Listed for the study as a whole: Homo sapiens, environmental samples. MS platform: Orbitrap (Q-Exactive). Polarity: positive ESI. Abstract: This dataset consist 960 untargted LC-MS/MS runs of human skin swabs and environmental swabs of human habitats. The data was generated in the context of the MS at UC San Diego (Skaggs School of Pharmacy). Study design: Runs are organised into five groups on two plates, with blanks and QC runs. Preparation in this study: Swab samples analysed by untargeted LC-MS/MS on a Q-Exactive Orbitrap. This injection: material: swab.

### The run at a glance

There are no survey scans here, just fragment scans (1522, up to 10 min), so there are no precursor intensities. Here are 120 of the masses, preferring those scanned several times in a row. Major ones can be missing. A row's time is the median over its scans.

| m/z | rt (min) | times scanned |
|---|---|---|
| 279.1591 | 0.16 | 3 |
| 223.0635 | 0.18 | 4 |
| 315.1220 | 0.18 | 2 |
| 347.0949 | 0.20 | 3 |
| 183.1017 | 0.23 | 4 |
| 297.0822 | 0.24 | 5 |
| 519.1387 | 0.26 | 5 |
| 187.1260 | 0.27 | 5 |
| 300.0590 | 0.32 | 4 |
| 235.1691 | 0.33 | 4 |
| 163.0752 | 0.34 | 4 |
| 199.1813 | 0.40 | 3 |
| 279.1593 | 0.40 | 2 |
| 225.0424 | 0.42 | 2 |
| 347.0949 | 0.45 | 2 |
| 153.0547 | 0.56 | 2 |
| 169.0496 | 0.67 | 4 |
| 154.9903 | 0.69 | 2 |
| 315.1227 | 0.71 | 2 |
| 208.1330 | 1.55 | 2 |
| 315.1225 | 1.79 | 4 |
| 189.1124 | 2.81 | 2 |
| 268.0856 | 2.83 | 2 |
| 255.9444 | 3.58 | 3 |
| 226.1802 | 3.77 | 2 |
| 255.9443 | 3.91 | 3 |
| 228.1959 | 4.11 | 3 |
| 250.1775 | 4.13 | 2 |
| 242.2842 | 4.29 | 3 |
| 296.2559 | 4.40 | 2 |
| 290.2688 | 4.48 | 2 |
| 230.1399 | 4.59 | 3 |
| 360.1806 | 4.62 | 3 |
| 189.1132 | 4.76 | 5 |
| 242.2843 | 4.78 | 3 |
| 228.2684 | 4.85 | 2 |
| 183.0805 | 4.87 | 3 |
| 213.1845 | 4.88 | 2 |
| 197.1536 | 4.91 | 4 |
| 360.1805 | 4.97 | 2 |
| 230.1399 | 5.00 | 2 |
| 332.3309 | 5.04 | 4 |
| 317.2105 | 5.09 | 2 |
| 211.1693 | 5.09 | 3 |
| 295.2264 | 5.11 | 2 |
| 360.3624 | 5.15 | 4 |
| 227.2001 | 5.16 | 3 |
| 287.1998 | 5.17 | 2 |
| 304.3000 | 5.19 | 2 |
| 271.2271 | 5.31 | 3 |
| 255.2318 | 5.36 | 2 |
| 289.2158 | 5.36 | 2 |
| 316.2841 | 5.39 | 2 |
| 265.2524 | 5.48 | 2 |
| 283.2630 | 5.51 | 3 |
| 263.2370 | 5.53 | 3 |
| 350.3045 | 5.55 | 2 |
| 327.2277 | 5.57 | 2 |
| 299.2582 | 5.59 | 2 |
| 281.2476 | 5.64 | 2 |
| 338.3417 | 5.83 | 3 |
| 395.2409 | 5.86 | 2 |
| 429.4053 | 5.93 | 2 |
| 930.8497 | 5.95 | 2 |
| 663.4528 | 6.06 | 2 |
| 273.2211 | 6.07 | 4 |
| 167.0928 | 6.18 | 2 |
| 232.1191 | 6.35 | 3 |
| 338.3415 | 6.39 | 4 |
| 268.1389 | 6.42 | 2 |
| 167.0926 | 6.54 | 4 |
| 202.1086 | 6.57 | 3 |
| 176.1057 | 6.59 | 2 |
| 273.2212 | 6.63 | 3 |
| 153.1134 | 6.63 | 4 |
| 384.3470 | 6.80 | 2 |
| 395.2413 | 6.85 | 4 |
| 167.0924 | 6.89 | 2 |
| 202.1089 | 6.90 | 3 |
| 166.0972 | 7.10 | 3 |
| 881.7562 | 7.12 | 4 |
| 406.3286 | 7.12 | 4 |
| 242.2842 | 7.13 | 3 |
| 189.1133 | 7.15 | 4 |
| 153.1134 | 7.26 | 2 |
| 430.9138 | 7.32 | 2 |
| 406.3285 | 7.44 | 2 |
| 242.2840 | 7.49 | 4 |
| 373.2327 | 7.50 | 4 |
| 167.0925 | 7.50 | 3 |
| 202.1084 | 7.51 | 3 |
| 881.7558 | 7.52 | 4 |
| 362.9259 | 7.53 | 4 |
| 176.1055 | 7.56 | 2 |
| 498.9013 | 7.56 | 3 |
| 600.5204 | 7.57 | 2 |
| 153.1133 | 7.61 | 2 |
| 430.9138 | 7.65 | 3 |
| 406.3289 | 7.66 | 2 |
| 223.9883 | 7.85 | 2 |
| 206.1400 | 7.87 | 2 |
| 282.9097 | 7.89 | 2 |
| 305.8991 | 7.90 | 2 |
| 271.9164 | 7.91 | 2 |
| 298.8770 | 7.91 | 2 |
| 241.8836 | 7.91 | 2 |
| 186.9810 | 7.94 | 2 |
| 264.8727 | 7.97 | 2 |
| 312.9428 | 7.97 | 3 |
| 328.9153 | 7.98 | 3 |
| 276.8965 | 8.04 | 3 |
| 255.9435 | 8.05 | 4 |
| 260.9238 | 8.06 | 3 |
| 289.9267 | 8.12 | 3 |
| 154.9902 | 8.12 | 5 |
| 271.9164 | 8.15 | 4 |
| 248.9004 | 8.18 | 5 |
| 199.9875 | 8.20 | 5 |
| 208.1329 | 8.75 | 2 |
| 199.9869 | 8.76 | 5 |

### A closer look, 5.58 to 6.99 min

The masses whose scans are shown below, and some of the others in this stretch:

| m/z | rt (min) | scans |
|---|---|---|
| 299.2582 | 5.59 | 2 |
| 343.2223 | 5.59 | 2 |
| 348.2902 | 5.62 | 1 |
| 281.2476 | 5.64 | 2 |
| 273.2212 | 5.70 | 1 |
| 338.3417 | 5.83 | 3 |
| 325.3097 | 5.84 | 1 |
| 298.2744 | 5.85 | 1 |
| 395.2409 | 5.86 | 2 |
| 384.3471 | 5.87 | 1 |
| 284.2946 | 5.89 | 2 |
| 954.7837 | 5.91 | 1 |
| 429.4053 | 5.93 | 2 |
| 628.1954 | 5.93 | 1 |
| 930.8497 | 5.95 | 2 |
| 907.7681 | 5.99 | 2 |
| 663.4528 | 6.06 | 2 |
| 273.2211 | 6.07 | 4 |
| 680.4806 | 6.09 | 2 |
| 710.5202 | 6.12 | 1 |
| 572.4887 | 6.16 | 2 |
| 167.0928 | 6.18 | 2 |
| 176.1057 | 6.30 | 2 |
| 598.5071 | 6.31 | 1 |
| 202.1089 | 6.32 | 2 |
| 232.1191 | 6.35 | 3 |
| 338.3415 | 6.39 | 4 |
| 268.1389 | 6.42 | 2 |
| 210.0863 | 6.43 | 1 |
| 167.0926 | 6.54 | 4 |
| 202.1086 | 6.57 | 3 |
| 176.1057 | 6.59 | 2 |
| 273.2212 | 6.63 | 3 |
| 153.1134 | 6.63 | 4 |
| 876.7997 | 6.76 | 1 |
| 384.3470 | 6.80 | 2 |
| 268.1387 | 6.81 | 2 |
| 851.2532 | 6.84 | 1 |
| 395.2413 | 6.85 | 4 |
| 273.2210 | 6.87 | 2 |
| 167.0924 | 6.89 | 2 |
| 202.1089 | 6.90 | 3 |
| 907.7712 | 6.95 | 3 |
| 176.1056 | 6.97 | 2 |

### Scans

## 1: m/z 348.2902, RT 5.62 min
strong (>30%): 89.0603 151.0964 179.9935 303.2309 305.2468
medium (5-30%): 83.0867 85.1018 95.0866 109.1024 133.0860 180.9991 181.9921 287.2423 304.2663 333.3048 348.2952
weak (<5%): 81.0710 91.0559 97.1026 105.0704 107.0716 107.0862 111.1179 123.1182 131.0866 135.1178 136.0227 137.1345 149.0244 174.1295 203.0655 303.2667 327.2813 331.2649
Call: By mass alone: 89.0603 C4H9O2+, 85.1018 C6H13+. Commonly read as 89.0603 (polyethylene glycol unit), though other structures fit.

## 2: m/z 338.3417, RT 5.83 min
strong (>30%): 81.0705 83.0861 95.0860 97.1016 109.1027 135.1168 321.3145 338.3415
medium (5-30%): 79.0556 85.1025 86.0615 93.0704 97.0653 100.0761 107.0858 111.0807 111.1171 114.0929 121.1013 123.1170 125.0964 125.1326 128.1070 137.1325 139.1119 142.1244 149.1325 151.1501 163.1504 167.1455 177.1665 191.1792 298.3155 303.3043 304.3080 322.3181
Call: Likely formula C22H43NO ([M+H]+, ion C22H44NO+). Estimated probability 0.97.
Peak formulas, by exact mass: m/z 338.3415 C22H44NO+ (precursor) | m/z 149.1325 C11H17+ | m/z 139.1119 C9H15O+ | m/z 137.1325 C10H17+ | m/z 135.1168 C10H15+ | m/z 128.1070 C7H14NO+ | m/z 125.1326 C9H17+ | m/z 125.0964 C8H13O+ | m/z 123.1170 C9H15+ | m/z 121.1013 C9H13+ | m/z 111.1171 C8H15+ | m/z 111.0807 C7H11O+ | m/z 107.0858 C8H11+ | m/z 100.0761 C5H10NO+ | m/z 97.1016 C7H13+ | m/z 97.0653 C6H9O+ | m/z 95.0860 C7H11+ | m/z 93.0704 C7H9+ | m/z 83.0861 C6H11+ | m/z 81.0705 C6H9+

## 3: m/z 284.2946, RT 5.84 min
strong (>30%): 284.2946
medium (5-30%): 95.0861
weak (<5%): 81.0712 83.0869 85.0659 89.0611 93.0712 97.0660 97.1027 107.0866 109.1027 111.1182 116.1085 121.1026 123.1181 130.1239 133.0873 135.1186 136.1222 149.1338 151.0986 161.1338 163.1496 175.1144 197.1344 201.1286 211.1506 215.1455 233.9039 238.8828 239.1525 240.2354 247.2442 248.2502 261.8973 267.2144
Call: Tentative composition C18H38NO+.

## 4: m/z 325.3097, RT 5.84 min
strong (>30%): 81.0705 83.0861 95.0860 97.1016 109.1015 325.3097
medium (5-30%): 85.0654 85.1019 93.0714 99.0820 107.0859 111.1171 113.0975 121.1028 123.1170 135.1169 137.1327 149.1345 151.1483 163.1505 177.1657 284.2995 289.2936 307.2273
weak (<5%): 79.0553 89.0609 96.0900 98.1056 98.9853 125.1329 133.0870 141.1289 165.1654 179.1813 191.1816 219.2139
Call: Likely formula C21H40O2 ([M+H]+, ion C21H41O2+). Estimated probability 0.75.
Peak formulas, by exact mass: m/z 325.3097 C21H41O2+ (precursor) | m/z 151.1483 C11H19+ | m/z 137.1327 C10H17+ | m/z 135.1169 C10H15+ | m/z 125.1329 C9H17+ | m/z 123.1170 C9H15+ | m/z 113.0975 C7H13O+ | m/z 111.1171 C8H15+ | m/z 109.1015 C8H13+ | m/z 107.0859 C8H11+ | m/z 97.1016 C7H13+ | m/z 95.0860 C7H11+ | m/z 85.1019 C6H13+ | m/z 85.0654 C5H9O+ | m/z 83.0861 C6H11+ | m/z 81.0705 C6H9+ | m/z 79.0553 C6H7+

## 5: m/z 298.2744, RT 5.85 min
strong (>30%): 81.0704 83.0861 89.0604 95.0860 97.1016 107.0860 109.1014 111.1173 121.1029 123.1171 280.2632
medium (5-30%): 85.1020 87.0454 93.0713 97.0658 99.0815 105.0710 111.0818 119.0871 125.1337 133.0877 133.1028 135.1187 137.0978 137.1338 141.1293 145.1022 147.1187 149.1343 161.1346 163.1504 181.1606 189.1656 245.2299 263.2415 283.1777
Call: By mass alone: 123.1171 C9H15+, 111.1173 C8H15+, 109.1014 C8H13+, 97.1016 C7H13+, 95.0860 C7H11+, 89.0604 C4H9O2+, 85.1020 C6H13+, 83.0861 C6H11+, 81.0704 C6H9+. Commonly read as 89.0604 (polyethylene glycol unit), though other structures fit.

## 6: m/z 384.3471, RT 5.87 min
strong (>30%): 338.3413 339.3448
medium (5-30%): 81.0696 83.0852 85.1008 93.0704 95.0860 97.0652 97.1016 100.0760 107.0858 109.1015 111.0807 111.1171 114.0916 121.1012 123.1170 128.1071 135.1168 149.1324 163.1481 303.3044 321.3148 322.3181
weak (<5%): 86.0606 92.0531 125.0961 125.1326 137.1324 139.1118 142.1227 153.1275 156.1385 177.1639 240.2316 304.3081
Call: Composition C23H46NO3+; not identified further.

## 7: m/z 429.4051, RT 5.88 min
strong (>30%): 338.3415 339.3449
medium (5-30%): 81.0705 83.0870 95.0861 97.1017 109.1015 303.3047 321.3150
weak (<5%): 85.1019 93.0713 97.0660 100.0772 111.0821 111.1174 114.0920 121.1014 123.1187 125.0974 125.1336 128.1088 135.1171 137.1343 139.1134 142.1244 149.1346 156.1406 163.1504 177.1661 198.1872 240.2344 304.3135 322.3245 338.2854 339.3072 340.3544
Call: By mass alone: 109.1015 C8H13+, 97.1017 C7H13+, 95.0861 C7H11+, 81.0705 C6H9+.

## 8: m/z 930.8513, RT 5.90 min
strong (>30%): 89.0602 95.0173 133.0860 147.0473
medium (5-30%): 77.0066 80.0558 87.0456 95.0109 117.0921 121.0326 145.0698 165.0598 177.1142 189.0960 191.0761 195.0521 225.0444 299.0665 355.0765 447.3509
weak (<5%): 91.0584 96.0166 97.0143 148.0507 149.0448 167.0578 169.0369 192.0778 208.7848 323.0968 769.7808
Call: Tentative composition C59H112NO6+. Some main peaks are unassigned, so the spectrum may be mixed.

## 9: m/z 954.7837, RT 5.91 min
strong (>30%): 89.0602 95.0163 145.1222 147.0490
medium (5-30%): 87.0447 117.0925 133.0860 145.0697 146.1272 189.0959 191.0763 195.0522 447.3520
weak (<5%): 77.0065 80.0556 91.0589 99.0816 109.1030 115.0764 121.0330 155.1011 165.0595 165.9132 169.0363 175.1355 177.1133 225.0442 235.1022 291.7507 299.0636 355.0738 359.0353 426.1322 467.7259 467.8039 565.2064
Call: By mass alone: 89.0602 C4H9O2+, 87.0447 C4H7O2+. Commonly read as 89.0602 (polyethylene glycol unit), though other structures fit.

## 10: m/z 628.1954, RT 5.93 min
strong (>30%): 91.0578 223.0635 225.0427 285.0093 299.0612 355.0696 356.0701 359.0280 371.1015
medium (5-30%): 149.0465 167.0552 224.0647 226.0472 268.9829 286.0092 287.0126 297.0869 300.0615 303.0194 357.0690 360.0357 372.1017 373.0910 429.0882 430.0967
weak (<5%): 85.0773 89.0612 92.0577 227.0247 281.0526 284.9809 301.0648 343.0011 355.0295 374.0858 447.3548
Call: Reads as siloxane background ion. Estimated probability 0.95.

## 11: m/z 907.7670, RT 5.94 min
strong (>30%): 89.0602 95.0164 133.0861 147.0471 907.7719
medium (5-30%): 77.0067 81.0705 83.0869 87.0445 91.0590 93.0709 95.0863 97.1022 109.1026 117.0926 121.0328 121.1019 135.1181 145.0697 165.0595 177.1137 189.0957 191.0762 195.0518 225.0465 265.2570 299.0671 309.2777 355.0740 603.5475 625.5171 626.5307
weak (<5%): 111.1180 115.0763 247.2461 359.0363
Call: Likely formula C57H104O6 ([M+Na]+, ion C57H104NaO6+). Estimated probability 0.83. Likely class: Glycerolipids.
Peak formulas, by exact mass: m/z 907.7719 C57H104NaO6+ (precursor) | m/z 626.5307 C41H70O4+• | m/z 625.5171 C39H70NaO4+ | m/z 603.5475 C41H72NaO+ | m/z 309.2777 C18H38NaO2+ | m/z 135.1181 C10H15+ | m/z 121.1019 C9H13+ | m/z 115.0763 C6H11O2+ | m/z 111.1180 C8H15+ | m/z 97.1022 C7H13+ | m/z 95.0863 C7H11+ | m/z 93.0709 C7H9+ | m/z 87.0445 C4H7O2+ | m/z 81.0705 C6H9+

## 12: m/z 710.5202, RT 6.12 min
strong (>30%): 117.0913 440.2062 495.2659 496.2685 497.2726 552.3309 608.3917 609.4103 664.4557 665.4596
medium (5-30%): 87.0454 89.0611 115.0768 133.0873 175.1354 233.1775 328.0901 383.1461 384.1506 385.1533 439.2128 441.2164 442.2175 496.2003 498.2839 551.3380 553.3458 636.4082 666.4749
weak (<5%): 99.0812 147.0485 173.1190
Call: By mass alone: 117.0913 C6H13O2+. Formula candidates: C40H72NO9+ 0.32.

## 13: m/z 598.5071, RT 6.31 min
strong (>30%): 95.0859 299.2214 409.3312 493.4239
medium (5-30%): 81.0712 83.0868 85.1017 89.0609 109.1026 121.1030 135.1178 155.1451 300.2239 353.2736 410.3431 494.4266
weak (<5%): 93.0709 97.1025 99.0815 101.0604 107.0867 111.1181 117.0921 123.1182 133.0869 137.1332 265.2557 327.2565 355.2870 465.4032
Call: By mass alone: 135.1178 C10H15+, 95.0859 C7H11+, 85.1017 C6H13+.

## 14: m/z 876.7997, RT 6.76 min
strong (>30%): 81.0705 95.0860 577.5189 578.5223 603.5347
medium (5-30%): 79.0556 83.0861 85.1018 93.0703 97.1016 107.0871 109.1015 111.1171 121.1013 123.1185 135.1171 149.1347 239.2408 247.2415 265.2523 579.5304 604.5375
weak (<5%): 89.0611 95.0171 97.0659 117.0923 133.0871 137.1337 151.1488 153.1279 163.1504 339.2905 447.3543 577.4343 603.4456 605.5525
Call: Lipid: TG 52:2 (C55H102O6, [M+NH4]+). Only the total of carbons and double bonds is known.
Peak formulas, by exact mass: m/z 603.5347 C39H71O4+ | m/z 577.5189 C37H69O4+ | m/z 135.1171 C10H15+ | m/z 121.1013 C9H13+ | m/z 111.1171 C8H15+ | m/z 109.1015 C8H13+ | m/z 97.1016 C7H13+ | m/z 95.0860 C7H11+ | m/z 93.0703 C7H9+ | m/z 85.1018 C6H13+ | m/z 83.0861 C6H11+ | m/z 81.0705 C6H9+

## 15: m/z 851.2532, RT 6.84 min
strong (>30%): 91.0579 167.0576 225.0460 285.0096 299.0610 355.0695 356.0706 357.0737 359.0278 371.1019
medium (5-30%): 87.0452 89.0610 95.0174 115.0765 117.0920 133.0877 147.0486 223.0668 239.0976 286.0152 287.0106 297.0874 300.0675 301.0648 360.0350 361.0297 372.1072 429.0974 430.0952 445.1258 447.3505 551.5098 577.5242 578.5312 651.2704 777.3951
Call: Reads as siloxane background ion. Estimated probability 0.95.

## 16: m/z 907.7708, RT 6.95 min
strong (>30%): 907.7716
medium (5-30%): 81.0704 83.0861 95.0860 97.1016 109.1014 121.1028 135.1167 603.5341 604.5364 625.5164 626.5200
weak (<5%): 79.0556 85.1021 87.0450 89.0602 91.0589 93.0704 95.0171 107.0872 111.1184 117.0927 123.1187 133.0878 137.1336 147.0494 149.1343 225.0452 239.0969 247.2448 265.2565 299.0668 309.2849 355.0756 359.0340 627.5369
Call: C57H104O6, [M+Na]+: TG 54:3 or an isomer (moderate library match). Sum composition; the individual chains are not resolved.
Peak formulas, by exact mass: m/z 907.7716 C57H104NaO6+ (precursor) | m/z 625.5164 C39H70NaO4+ | m/z 603.5341 C37H72NaO4+ | m/z 137.1336 C10H17+ | m/z 135.1167 C10H15+ | m/z 109.1014 C8H13+ | m/z 97.1016 C7H13+ | m/z 95.0860 C7H11+ | m/z 93.0704 C7H9+ | m/z 83.0861 C6H11+ | m/z 81.0704 C6H9+

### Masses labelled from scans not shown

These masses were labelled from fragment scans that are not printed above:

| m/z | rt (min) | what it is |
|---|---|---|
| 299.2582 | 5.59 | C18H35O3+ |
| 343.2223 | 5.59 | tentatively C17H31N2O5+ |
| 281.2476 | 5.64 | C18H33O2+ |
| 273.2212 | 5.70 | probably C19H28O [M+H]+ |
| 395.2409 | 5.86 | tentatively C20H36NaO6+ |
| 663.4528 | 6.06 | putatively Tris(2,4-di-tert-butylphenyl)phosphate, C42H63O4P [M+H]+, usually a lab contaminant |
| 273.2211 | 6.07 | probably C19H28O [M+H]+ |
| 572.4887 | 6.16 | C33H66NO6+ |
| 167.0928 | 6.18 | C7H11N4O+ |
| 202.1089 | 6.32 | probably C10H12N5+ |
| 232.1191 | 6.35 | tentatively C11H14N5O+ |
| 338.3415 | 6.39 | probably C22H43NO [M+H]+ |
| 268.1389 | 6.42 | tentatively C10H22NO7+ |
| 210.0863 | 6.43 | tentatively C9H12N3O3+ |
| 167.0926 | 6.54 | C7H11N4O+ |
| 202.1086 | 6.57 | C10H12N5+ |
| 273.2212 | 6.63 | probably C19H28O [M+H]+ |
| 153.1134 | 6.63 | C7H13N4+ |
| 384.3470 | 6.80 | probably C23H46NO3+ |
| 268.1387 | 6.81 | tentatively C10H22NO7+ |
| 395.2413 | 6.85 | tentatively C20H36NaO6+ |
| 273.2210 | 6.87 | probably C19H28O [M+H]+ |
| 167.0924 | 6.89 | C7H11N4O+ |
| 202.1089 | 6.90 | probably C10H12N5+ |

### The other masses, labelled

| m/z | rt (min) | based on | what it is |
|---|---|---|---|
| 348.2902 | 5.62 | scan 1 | unassigned |
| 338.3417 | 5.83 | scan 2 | probably C22H43NO [M+H]+ |
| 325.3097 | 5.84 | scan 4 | probably C21H40O2 [M+H]+ |
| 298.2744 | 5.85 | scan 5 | unassigned |
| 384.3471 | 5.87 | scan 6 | probably C23H46NO3+ |
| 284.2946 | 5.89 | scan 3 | tentatively C18H38NO+ |
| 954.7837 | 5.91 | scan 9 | unassigned |
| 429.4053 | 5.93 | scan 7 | unassigned |
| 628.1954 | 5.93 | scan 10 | probably a siloxane background ion |
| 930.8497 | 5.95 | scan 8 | tentatively C59H112NO6+ (the spectrum may be mixed) |
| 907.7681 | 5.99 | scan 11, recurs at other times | probably C57H104O6 [M+Na]+ (perhaps background, or a peak's tail) |
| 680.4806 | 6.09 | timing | probably [M+NH4]+ of the molecule that gives 663.4528 (putatively Tris(2,4-di-tert-butylphenyl)phosphate), usually a lab contaminant |
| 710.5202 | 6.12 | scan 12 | unassigned |
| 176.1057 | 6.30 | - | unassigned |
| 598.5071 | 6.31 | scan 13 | unassigned |
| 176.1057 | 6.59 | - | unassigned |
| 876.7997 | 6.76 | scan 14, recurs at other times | TG 52:2, C55H102O6 [M+NH4]+ (perhaps background, or a peak's tail) |
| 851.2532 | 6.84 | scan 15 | probably a siloxane background ion |
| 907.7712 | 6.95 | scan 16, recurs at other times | tentatively TG 54:3 or an isomer, C57H104O6 [M+Na]+ (perhaps background, or a peak's tail) |
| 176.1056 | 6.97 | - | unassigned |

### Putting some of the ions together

- At 6.06 min, 2 masses probably come from one molecule, putatively Tris(2,4-di-tert-butylphenyl)phosphate (C42H63O4P), usually a lab contaminant: 663.4528 [M+H]+ and 680.4806 [M+NH4]+.